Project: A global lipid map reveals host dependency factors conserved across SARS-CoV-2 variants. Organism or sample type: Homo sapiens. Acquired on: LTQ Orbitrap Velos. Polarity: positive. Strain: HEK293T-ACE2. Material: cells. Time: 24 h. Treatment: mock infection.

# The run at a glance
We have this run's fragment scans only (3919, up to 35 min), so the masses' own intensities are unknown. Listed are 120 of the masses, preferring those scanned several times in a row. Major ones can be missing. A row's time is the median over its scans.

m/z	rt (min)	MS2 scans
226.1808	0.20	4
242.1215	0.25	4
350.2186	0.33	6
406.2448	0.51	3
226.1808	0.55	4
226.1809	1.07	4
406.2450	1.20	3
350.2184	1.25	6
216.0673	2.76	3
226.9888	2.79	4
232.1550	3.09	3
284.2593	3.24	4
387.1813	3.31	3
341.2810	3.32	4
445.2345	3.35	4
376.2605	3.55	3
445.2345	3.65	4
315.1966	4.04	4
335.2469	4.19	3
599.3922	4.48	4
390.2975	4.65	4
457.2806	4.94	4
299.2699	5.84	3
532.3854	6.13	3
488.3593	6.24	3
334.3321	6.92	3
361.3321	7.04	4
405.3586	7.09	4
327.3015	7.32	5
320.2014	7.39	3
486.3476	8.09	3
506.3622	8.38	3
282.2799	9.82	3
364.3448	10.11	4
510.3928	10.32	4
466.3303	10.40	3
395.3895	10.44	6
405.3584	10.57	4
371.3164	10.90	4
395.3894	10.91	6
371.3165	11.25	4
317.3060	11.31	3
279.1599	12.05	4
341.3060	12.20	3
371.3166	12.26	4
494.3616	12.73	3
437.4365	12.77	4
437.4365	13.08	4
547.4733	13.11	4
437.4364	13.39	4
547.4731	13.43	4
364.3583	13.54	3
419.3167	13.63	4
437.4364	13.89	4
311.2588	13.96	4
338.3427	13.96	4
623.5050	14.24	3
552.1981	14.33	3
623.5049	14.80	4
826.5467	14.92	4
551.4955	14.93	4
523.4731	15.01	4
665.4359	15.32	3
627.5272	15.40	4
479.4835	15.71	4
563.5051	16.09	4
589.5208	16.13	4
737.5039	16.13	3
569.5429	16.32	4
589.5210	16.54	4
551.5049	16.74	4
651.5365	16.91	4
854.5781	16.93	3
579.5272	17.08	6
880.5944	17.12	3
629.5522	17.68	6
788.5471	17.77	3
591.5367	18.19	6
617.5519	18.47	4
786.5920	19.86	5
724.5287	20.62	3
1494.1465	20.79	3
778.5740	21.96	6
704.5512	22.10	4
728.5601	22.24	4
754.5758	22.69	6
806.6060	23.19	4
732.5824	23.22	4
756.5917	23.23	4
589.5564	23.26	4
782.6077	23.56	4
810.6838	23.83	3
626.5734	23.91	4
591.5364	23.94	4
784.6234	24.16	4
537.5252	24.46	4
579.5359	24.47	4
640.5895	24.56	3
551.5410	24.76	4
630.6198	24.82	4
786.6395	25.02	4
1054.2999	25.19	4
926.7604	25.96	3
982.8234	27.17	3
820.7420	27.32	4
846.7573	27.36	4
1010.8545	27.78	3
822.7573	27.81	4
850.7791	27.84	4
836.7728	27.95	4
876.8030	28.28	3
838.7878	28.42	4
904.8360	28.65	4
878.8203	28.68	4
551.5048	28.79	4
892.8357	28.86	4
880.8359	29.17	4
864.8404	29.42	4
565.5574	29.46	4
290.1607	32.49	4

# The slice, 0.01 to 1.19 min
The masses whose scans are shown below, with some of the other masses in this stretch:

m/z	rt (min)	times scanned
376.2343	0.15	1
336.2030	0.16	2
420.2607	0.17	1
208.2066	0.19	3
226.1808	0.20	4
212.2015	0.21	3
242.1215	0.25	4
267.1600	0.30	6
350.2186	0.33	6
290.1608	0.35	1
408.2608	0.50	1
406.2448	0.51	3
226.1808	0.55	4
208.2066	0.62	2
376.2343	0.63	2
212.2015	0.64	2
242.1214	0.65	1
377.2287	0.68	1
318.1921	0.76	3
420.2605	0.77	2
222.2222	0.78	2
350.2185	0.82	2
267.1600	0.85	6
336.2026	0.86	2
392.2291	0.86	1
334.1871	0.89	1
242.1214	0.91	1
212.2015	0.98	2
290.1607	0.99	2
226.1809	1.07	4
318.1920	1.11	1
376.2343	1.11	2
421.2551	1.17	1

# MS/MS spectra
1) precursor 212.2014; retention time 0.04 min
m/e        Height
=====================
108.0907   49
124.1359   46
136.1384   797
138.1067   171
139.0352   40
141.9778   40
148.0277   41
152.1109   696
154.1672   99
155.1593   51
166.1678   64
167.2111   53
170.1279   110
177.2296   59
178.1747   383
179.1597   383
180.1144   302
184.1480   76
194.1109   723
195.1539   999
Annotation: Ion formula probably C13H26NO+. Some main peaks are unassigned, so the spectrum may be mixed.

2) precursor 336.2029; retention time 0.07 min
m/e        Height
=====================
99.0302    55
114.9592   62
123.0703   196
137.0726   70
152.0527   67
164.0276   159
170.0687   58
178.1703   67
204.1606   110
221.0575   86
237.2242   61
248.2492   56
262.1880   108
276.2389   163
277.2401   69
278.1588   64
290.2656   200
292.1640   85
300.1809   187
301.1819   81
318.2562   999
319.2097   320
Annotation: Neutral losses: 2 H2O to 300.1809, C5H8O4 to 204.1606. No formula scored well. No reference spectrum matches.

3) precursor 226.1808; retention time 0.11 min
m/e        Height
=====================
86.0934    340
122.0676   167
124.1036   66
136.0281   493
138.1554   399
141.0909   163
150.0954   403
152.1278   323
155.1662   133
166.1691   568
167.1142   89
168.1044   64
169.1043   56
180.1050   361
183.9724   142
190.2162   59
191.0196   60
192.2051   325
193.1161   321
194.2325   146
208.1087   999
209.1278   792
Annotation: Composition C13H24NO2+; not identified further. This scan alone may not settle the call. Some main peaks are unassigned, so the spectrum may be mixed.

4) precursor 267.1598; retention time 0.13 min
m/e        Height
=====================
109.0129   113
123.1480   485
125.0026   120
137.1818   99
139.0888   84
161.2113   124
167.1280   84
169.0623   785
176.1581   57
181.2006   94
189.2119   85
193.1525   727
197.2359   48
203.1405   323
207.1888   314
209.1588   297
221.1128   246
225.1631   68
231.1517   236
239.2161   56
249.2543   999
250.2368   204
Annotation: Composition C15H23O4+; not identified further. This scan alone may not settle the call. Some main peaks are unassigned, so the spectrum may be mixed.

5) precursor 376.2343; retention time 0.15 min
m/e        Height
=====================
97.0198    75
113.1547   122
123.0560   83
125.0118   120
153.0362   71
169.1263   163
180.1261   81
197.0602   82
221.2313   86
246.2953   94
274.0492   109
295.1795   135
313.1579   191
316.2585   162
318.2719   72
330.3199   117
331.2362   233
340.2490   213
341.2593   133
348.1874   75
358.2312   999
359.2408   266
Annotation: Small ions: 123.0560 C6H7N2O+. No formula scored well. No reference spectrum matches.

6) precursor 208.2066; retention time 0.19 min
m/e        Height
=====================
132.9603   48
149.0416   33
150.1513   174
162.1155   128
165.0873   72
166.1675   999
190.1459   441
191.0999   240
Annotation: Ion formula probably C14H26N+. This scan alone may not settle the call. Some main peaks are unassigned, so the spectrum may be mixed.

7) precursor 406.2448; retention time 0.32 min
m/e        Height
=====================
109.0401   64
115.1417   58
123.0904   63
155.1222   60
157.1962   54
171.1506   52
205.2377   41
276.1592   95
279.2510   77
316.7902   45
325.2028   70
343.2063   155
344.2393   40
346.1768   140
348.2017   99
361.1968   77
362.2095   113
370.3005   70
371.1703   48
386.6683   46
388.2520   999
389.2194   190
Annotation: Neutral losses: NH3 to 389.2194. Small ions: 171.1506 C9H19N2O+, 157.1962 C11H25+, 109.0401 C5H5N2O+. No formula scored well. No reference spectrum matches.

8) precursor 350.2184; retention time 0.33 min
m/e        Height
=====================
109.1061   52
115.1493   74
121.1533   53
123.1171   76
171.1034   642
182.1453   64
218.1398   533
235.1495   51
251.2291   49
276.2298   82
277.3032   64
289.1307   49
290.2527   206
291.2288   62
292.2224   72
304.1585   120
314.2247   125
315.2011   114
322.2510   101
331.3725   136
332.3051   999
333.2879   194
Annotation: Small ions: 123.1171 C9H15+, 115.1493 C8H19+. No formula scored well. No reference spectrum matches.

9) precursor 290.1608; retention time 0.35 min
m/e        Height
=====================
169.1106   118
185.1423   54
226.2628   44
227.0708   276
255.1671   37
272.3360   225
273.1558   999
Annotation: Composition C13H24NO6+; not identified further. This scan alone may not settle the call.

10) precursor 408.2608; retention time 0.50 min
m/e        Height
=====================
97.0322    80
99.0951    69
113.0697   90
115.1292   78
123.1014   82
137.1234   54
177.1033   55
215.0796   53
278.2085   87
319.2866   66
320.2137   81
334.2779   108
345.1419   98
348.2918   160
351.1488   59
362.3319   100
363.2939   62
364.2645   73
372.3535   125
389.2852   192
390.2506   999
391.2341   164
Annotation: Neutral losses: NH3 to 391.2341, H2O to 390.2506. Ranked ion formulas (unconfirmed): C19H38NO8+, score 0.24. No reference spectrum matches.

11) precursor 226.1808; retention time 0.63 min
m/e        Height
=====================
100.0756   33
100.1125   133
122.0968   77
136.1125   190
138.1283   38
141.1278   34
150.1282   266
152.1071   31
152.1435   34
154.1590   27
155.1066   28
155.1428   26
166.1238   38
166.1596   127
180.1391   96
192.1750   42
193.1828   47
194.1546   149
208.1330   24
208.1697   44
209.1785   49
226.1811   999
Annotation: C13H24NO2+; most likely C13H23NO2 as [M+H]+. No structure assigned. Estimated probability 0.86.
Assigned peaks: m/z 100.0756 C5H10NO+; m/z 100.1125 C6H14N+; m/z 122.0968 C8H12N+; m/z 136.1125 C9H14N+ (C4H10O2 lost); m/z 138.1283 C9H16N+ (C4H8O2 lost); m/z 141.1278 C9H17O+ (C4H7NO lost); m/z 150.1282 C10H16N+ (C3H8O2 lost); m/z 152.1071 C9H14NO+ (C4H10O lost); m/z 152.1435 C10H18N+ (C3H6O2 lost); m/z 154.1590 C10H20N+ (C3H4O2 lost); m/z 155.1066 C9H15O2+ (C4H9N lost); m/z 155.1428 C10H19O+ (C3H5NO lost); m/z 166.1238 C10H16NO+ (C3H8O lost); m/z 166.1596 C11H20N+ (C2H4O2 lost); m/z 180.1391 C11H18NO+ (C2H6O lost); m/z 194.1546 C12H20NO+ (CH4O lost); m/z 208.1697 C13H22NO+ (H2O lost); m/z 226.1811 C13H24NO2+ (precursor)

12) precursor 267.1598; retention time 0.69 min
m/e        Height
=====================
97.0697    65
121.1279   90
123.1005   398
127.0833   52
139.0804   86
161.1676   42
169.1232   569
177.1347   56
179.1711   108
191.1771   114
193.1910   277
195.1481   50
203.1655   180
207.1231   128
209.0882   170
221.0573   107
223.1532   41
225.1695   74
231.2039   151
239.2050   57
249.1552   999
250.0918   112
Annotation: Ion formula probably C15H23O4+. Some main peaks are unassigned, so the spectrum may be mixed.

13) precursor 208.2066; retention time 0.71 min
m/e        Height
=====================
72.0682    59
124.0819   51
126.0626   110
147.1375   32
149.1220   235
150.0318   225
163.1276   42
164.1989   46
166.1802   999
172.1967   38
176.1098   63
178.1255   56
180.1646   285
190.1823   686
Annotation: Ion formula probably C14H26N+. Some main peaks are unassigned, so the spectrum may be mixed.

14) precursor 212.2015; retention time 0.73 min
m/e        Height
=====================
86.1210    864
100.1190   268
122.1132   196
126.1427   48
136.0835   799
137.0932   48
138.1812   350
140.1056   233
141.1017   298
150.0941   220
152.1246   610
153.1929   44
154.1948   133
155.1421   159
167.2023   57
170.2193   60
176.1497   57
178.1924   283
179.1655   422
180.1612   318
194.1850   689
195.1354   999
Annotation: Ion formula probably C13H26NO+. Some main peaks are unassigned, so the spectrum may be mixed.

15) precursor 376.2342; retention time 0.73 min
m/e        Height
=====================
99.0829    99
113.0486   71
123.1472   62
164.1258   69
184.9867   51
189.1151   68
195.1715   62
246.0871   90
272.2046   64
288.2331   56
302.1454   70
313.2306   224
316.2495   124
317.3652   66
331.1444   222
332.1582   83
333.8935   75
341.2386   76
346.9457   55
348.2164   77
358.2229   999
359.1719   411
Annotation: Ion formula probably C18H34NO7+. Estimated probability 0.57.
Assigned peaks: m/z 358.2229 C18H32NO6+ (H2O lost)

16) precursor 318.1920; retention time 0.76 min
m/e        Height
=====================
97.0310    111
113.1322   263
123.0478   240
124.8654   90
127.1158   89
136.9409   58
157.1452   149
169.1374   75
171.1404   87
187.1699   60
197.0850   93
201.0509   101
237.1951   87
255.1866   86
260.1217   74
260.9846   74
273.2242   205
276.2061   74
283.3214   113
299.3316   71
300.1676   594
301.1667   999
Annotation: Neutral losses: NH3 to 301.1667. Small ions: 157.1452 C7H17N4+, 113.1322 C8H17+. No formula scored well. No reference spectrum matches.

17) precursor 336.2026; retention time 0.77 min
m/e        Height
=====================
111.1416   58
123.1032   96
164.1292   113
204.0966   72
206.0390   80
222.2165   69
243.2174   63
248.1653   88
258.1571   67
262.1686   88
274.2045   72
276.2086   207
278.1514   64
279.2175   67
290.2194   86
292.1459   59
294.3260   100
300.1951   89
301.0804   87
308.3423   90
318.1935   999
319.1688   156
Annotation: Neutral losses: H2O to 318.1935. Ranked ion formulas (unconfirmed): C15H30NO7+, score 0.57. Top candidate: [M+H]+ of C15H29NO7. Under C15H30NO7+: assigned ions: 318.1935 C15H28NO6+, 164.1292 C7H18NO3+. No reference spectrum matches.

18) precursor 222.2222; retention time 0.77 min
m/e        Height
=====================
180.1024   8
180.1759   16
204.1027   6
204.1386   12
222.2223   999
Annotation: Ion formula probably C15H28N+. This scan alone may not settle the call.

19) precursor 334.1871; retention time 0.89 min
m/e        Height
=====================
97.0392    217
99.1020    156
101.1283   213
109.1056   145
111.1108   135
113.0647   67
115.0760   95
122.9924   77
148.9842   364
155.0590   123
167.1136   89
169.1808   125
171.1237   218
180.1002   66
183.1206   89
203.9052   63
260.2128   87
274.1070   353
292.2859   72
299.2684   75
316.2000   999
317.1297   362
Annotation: Small ions: 115.0760 C6H11O2+, 97.0392 C4H5N2O+. No formula scored well. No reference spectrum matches.

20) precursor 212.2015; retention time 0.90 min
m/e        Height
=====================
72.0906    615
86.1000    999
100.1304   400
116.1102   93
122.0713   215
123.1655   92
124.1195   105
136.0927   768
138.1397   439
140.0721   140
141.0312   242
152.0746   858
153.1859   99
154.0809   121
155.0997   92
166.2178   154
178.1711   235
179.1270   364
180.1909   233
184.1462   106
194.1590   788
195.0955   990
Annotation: Ion formula probably C13H26NO+. Some main peaks are unassigned, so the spectrum may be mixed.

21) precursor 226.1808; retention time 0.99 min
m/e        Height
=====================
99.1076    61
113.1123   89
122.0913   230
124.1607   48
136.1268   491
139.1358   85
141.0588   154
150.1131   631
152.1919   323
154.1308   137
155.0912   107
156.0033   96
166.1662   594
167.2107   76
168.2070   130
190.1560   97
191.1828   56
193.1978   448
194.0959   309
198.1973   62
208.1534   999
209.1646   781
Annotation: Ion formula probably C13H24NO2+. This scan alone may not settle the call. Some main peaks are unassigned, so the spectrum may be mixed.

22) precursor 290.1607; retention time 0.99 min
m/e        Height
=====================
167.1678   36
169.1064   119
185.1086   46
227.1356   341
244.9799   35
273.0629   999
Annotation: Composition C13H24NO6+; not identified further. This scan alone may not settle the call. Some main peaks are unassigned, so the spectrum may be mixed.

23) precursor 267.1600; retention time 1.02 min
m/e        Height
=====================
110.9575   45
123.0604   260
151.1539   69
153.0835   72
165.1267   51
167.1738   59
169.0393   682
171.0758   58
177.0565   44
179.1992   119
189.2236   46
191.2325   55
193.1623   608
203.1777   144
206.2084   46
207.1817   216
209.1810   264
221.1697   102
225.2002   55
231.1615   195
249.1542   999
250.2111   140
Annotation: Ion formula probably C15H23O4+. Some main peaks are unassigned, so the spectrum may be mixed.

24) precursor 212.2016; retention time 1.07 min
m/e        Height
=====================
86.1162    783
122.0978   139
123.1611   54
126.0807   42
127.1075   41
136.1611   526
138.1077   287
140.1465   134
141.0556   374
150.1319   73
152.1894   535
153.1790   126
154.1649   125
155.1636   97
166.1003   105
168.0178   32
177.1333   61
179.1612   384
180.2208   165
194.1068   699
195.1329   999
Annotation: Ion formula probably C13H26NO+. Some main peaks are unassigned, so the spectrum may be mixed.

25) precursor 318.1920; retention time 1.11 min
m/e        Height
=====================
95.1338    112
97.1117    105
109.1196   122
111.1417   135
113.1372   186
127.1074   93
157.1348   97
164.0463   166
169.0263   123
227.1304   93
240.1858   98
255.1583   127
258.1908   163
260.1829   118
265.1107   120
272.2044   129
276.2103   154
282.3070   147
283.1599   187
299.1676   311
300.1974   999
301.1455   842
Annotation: Ion formula probably C15H28NO6+. The call may need more than this one scan. Some main peaks are unassigned, so the spectrum may be mixed.

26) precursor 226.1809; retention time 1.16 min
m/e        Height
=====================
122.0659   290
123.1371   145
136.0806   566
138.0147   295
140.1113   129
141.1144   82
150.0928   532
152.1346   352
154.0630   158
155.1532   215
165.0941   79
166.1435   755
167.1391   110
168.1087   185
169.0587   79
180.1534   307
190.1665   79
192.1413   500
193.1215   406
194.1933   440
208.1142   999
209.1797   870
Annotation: Ion formula probably C13H24NO2+. Some main peaks are unassigned, so the spectrum may be mixed.

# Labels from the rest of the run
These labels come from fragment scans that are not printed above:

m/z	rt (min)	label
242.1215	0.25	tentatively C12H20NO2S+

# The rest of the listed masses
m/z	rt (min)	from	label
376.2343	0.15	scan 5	unlabelled
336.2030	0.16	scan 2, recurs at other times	unlabelled (perhaps background, or a peak's tail)
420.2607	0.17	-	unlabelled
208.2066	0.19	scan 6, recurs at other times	tentatively C14H26N+ (the spectrum may be mixed) (perhaps background, or a peak's tail)
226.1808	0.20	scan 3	probably C13H24NO2+ (the spectrum may be mixed)
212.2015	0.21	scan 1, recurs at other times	tentatively C13H26NO+ (the spectrum may be mixed) (perhaps background, or a peak's tail)
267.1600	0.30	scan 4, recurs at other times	probably C15H23O4+ (the spectrum may be mixed) (perhaps background, or a peak's tail)
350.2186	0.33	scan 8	unlabelled
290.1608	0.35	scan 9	probably C13H24NO6+
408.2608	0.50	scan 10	unlabelled
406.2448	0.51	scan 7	unlabelled
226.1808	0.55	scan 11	probably C13H23NO2 [M+H]+
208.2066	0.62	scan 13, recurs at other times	tentatively C14H26N+ (the spectrum may be mixed) (perhaps background, or a peak's tail)
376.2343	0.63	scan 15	tentatively C18H34NO7+
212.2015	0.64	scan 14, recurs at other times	tentatively C13H26NO+ (the spectrum may be mixed) (perhaps background, or a peak's tail)
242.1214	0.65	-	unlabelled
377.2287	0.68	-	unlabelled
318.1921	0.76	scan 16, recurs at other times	unlabelled (perhaps background, or a peak's tail)
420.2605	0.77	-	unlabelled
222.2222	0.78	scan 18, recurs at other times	tentatively C15H28N+ (perhaps background, or a peak's tail)
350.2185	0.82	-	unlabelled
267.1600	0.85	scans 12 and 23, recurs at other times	tentatively C15H23O4+ (the spectrum may be mixed) (perhaps background, or a peak's tail)
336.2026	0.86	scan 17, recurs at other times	unlabelled (perhaps background, or a peak's tail)
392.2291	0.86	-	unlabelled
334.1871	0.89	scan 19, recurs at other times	unlabelled (perhaps background, or a peak's tail)
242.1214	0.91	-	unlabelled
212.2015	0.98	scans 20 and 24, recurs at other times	tentatively C13H26NO+ (the spectrum may be mixed) (perhaps background, or a peak's tail)
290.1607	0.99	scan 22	probably C13H24NO6+ (the spectrum may be mixed)
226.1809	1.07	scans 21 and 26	tentatively C13H24NO2+ (the spectrum may be mixed)
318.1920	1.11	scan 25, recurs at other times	tentatively C15H28NO6+ (the spectrum may be mixed) (perhaps background, or a peak's tail)
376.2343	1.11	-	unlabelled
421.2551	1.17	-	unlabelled